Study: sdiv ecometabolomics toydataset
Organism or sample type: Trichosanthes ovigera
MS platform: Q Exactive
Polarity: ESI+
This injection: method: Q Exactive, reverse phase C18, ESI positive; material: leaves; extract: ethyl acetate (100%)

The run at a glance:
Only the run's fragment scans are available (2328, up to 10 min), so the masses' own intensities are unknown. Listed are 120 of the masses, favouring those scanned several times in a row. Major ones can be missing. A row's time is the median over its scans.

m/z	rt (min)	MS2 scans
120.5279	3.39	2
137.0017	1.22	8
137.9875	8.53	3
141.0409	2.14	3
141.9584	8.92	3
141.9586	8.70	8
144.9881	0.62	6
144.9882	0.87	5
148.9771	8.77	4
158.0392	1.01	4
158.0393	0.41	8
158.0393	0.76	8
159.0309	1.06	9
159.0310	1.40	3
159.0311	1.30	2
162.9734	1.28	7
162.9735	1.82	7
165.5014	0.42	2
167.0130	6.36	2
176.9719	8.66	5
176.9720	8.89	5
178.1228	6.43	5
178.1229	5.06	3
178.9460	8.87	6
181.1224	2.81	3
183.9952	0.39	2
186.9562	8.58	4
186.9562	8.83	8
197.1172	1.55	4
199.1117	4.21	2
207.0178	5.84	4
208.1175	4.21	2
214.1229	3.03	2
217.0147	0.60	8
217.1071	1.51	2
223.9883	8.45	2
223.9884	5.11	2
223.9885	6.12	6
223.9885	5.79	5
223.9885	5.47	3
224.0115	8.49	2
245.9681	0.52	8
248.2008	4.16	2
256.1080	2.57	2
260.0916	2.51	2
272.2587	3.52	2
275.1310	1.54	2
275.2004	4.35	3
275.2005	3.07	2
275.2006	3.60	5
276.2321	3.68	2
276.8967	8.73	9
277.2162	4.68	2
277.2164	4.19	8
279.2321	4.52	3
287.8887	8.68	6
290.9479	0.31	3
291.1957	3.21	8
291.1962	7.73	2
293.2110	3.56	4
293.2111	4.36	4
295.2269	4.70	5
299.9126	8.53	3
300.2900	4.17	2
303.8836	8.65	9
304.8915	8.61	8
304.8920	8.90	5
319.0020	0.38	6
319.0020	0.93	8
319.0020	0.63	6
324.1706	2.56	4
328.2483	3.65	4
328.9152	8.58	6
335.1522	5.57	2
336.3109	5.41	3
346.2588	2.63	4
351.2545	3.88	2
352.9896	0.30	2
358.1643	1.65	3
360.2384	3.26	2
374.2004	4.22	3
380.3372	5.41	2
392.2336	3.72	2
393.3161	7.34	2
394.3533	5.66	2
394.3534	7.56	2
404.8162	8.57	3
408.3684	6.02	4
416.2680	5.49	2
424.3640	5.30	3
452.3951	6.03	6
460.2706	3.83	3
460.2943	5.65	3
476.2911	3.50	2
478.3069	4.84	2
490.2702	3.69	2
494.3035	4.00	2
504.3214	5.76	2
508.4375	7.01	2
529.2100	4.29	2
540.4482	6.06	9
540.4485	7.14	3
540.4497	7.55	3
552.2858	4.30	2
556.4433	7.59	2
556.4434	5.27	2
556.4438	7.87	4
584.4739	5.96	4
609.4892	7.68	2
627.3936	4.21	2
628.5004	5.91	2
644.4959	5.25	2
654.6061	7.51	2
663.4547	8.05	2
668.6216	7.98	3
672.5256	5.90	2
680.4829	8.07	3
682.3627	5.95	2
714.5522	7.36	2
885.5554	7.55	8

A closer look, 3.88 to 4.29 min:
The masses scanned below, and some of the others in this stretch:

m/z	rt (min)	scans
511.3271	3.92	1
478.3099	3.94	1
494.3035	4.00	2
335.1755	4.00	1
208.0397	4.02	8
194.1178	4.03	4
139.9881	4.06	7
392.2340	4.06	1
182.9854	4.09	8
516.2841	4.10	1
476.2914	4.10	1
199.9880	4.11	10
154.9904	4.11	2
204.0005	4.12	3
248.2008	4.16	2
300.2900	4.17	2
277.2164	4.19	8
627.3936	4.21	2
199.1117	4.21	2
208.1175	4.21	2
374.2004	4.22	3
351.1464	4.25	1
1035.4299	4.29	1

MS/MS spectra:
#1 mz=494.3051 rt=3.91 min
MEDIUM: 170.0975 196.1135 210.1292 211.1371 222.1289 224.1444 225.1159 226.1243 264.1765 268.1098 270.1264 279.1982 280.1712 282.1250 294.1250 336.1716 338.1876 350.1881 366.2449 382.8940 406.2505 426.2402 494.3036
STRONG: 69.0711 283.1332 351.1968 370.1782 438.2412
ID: Neutral losses: C4H8 to 438.2412.

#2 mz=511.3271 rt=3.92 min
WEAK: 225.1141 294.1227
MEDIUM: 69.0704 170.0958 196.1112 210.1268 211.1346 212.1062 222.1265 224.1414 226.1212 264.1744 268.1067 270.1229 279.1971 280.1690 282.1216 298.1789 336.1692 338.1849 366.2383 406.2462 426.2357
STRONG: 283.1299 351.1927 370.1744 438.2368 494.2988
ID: Tentative formulas, best first: C27H44N4NaO4+ 0.09.

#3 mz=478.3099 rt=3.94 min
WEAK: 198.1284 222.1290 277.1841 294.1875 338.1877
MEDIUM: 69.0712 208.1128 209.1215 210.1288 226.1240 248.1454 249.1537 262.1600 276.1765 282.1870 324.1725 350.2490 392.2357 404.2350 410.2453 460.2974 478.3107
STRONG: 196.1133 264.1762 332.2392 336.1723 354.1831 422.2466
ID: Assigned product ions: 264.1762 C19H22N+, 196.1133 C14H14N+. Ion C29H40N3O3+, likely [M+H]+ of C29H39N3O3; structure open.

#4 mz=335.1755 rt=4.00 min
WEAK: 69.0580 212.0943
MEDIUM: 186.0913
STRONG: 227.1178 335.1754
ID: Ion C21H23N2O2+, likely [M+H]+ of C21H22N2O2; structure open.

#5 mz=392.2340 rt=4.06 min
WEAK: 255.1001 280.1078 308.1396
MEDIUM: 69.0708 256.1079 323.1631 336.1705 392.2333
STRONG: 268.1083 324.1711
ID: Ion C24H30N3O2+, likely [M+H]+ of C24H29N3O2; structure open.
Structure candidates for C24H29N3O2 [M+H]+, most likely first:
  isoechinulin A, C=CC(C)(C)c1[nH]c2ccc(CC=C(C)C)cc2c1C=C1NC(=O)C(C)NC1=O, p=0.10
  Neoechinulin D, C=CC(C)(C)c1[nH]c2cc(CC=C(C)C)ccc2c1C=C1N=C(O)C(C)N=C1O, p=0.04
  not listed, p=0.86

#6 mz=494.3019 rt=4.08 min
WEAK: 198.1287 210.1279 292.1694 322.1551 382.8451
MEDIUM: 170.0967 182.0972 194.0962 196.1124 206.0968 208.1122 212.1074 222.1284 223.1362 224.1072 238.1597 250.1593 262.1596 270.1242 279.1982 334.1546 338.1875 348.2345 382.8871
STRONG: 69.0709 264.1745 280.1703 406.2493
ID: Composition C29H40N3O4+; not identified further. This ion alone may not settle the call.

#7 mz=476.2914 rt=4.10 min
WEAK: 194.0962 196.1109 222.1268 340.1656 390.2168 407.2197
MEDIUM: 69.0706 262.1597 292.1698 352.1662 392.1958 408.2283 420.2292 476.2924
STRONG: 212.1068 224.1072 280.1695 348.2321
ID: Assigned product ions: 348.2321 C24H30NO+, 280.1695 C19H22NO+, 224.1072 C15H14NO+, 212.1068 C14H14NO+. Ion C29H38N3O3+, likely [M+H]+ of C29H37N3O3; structure open.

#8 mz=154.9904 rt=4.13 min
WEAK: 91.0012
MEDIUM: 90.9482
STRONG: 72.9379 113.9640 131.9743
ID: Reads as inorganic or metal-containing ion.

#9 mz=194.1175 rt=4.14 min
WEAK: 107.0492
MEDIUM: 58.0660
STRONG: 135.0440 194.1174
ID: Neutral losses: C3H9N to 135.0440. Ion C11H16NO2+, likely [M]+ of C11H16NO2; structure open.
Structure candidates for C11H16NO2 [M]+, most likely first:
  (4-carboxyphenyl)methyl-trimethylazanium, C[N+](C)(C)Cc1ccc(C(=O)O)cc1, p=0.57
  (3-carboxyphenyl)methyl-trimethylazanium, C[N+](C)(C)Cc1cccc(C(=O)O)c1, p=0.06
  not listed, p=0.37

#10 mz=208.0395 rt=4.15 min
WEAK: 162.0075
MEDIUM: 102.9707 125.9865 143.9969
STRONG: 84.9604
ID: Likely calcium adduct ion: CaC7H10N3O2+.

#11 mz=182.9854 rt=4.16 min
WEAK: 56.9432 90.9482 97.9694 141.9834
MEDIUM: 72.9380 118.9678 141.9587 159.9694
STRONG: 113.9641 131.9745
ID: Reads as inorganic or metal-containing ion.

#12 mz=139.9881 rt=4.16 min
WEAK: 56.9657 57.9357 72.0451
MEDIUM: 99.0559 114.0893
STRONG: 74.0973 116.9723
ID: Reads as inorganic or metal-containing ion. A better scan would help confirm this.

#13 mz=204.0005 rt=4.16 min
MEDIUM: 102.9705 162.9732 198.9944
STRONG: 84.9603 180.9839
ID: Reads as inorganic or metal-containing ion.

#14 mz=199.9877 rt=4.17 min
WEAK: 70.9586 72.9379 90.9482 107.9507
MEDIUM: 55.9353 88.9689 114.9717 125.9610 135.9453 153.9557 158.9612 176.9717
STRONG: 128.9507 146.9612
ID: Reads as inorganic or metal-containing ion.

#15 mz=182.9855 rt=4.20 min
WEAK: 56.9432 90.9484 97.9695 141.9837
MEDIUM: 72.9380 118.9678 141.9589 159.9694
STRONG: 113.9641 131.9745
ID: Reads as inorganic or metal-containing ion.

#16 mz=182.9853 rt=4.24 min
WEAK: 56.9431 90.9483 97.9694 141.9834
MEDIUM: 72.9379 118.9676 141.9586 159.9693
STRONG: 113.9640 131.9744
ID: Reads as inorganic or metal-containing ion.

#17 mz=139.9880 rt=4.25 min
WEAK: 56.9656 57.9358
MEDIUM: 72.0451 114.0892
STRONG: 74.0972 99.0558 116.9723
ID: Reads as inorganic or metal-containing ion. A better scan would help confirm this.

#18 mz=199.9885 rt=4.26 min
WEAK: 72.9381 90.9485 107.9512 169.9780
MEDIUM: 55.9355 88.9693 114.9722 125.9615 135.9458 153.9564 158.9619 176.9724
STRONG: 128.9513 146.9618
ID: Reads as inorganic or metal-containing ion.

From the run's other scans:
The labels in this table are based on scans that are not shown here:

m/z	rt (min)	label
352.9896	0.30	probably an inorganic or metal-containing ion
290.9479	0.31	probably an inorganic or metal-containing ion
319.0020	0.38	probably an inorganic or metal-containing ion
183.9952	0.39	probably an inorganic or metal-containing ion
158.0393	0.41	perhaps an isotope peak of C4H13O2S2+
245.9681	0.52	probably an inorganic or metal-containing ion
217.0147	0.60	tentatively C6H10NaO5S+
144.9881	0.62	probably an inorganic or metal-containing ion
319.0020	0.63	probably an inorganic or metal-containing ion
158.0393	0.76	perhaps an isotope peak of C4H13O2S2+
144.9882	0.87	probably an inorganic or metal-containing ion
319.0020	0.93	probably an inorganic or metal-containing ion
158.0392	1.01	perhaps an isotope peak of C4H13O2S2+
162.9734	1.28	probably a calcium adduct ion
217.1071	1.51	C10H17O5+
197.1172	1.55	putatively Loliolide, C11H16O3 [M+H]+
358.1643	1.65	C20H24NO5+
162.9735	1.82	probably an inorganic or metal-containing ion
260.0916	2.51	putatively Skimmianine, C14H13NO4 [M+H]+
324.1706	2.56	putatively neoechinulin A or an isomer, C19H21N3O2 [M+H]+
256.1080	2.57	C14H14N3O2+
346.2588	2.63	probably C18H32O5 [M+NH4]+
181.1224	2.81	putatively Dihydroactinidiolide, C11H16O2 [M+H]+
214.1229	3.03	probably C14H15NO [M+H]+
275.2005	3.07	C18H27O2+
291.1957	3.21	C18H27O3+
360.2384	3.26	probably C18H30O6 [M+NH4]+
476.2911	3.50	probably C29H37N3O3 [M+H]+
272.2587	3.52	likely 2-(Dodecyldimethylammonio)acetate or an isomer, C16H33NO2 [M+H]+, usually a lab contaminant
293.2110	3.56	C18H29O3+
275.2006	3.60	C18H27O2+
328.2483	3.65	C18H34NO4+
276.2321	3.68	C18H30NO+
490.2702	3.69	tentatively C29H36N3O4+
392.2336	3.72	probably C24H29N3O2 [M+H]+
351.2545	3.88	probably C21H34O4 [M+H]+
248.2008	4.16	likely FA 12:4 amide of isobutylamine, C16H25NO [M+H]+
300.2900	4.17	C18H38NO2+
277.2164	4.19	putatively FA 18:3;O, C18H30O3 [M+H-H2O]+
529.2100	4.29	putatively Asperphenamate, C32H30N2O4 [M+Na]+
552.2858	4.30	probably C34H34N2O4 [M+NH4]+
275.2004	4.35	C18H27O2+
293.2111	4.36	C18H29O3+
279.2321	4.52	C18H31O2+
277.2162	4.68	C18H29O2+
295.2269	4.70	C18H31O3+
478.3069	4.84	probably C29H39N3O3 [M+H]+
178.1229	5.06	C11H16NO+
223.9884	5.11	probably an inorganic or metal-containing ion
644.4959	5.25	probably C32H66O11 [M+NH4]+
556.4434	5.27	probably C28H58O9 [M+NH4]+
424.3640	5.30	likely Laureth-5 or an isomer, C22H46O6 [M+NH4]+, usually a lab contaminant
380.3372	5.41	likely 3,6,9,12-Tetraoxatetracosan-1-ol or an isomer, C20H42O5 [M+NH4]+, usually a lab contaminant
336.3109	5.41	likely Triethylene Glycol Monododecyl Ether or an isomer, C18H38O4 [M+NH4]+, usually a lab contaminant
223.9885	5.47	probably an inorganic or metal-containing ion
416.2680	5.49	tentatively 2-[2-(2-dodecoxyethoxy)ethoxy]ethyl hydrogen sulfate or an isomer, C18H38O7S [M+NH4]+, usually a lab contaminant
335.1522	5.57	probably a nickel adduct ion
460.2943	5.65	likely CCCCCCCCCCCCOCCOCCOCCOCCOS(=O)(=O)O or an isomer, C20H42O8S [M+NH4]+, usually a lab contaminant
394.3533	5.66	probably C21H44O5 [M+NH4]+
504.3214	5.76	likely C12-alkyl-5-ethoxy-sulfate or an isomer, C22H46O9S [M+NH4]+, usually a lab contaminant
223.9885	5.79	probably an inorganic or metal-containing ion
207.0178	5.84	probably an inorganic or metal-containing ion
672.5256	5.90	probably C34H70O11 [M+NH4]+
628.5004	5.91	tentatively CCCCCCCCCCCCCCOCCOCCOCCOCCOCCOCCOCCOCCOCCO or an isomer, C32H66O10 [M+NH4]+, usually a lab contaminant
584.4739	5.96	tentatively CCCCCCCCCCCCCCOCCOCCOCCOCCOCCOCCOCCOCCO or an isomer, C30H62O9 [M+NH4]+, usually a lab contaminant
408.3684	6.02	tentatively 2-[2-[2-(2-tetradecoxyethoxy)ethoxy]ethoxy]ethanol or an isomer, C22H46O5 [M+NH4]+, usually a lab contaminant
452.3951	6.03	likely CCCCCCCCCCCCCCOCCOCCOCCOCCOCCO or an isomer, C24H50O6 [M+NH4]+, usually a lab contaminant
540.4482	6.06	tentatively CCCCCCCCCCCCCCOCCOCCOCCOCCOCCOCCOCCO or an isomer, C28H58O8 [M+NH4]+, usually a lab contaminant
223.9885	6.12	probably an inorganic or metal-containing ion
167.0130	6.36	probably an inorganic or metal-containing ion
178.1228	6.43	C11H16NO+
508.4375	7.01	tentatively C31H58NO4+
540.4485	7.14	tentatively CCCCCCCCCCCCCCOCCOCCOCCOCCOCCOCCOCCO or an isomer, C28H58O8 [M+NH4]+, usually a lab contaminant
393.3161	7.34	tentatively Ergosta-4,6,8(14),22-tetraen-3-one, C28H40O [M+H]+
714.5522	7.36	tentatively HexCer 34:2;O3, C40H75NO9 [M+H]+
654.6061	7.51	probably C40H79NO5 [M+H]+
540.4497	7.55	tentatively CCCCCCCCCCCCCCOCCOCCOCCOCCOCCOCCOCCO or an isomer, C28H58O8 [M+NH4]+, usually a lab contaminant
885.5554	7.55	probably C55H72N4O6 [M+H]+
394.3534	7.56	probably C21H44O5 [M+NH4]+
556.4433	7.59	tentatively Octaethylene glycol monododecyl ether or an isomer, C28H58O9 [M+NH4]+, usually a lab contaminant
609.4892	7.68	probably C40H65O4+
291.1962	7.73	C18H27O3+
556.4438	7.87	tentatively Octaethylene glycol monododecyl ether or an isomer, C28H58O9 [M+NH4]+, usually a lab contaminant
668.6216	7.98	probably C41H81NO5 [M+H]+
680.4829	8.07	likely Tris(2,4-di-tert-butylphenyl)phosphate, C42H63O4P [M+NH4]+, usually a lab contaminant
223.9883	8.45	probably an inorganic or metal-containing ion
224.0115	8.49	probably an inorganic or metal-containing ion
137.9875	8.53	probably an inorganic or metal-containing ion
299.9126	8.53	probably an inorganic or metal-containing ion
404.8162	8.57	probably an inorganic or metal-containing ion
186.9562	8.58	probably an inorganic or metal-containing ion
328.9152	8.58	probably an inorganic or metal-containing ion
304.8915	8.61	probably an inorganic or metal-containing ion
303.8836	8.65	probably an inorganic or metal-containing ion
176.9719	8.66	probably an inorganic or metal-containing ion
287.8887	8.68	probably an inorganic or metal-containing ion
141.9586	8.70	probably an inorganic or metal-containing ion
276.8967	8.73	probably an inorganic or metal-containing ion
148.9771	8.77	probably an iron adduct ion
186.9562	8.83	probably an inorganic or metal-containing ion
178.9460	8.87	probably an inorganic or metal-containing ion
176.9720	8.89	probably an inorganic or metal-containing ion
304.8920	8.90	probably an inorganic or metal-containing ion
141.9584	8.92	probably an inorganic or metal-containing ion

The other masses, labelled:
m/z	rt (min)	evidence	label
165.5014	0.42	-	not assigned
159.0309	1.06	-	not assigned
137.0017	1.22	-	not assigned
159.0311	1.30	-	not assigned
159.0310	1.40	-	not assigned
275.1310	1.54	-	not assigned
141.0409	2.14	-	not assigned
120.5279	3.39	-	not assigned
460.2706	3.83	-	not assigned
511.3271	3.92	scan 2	not assigned
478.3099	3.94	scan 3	probably C29H39N3O3 [M+H]+
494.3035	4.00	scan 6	probably C29H40N3O4+
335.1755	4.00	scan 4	probably C21H22N2O2 [M+H]+
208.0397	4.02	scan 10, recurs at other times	probably a calcium adduct ion (perhaps background, or a peak's tail)
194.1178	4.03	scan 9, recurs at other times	probably C11H16NO2 [M]+ (perhaps background, or a peak's tail)
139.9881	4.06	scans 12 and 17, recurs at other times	probably an inorganic or metal-containing ion (perhaps background, or a peak's tail)
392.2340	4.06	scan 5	probably C24H29N3O2 [M+H]+
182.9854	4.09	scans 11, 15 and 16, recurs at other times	probably an inorganic or metal-containing ion (perhaps background, or a peak's tail)
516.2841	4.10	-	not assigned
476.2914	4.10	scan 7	probably C29H37N3O3 [M+H]+
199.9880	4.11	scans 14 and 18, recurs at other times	probably an inorganic or metal-containing ion (perhaps background, or a peak's tail)
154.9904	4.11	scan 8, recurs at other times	probably an inorganic or metal-containing ion (perhaps background, or a peak's tail)
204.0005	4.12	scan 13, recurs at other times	probably an inorganic or metal-containing ion (perhaps background, or a peak's tail)
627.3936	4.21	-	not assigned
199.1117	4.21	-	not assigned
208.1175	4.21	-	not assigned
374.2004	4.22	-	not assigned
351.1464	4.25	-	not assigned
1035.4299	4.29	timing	probably [2M+Na]+ of the molecule that gives 529.2100 (putatively Asperphenamate)
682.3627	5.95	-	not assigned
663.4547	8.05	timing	probably [M+H]+ of the molecule that gives 680.4829 (likely Tris(2,4-di-tert-butylphenyl)phosphate), usually a lab contaminant

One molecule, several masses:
- At 4.29 min, 2 masses probably come from one molecule, putatively Asperphenamate (C32H30N2O4): 529.2100 [M+Na]+ and 1035.4299 [2M+Na]+.
- At 8.07 min, 2 masses probably come from one molecule, likely Tris(2,4-di-tert-butylphenyl)phosphate (C42H63O4P), usually a lab contaminant: 680.4829 [M+NH4]+ and 663.4547 [M+H]+.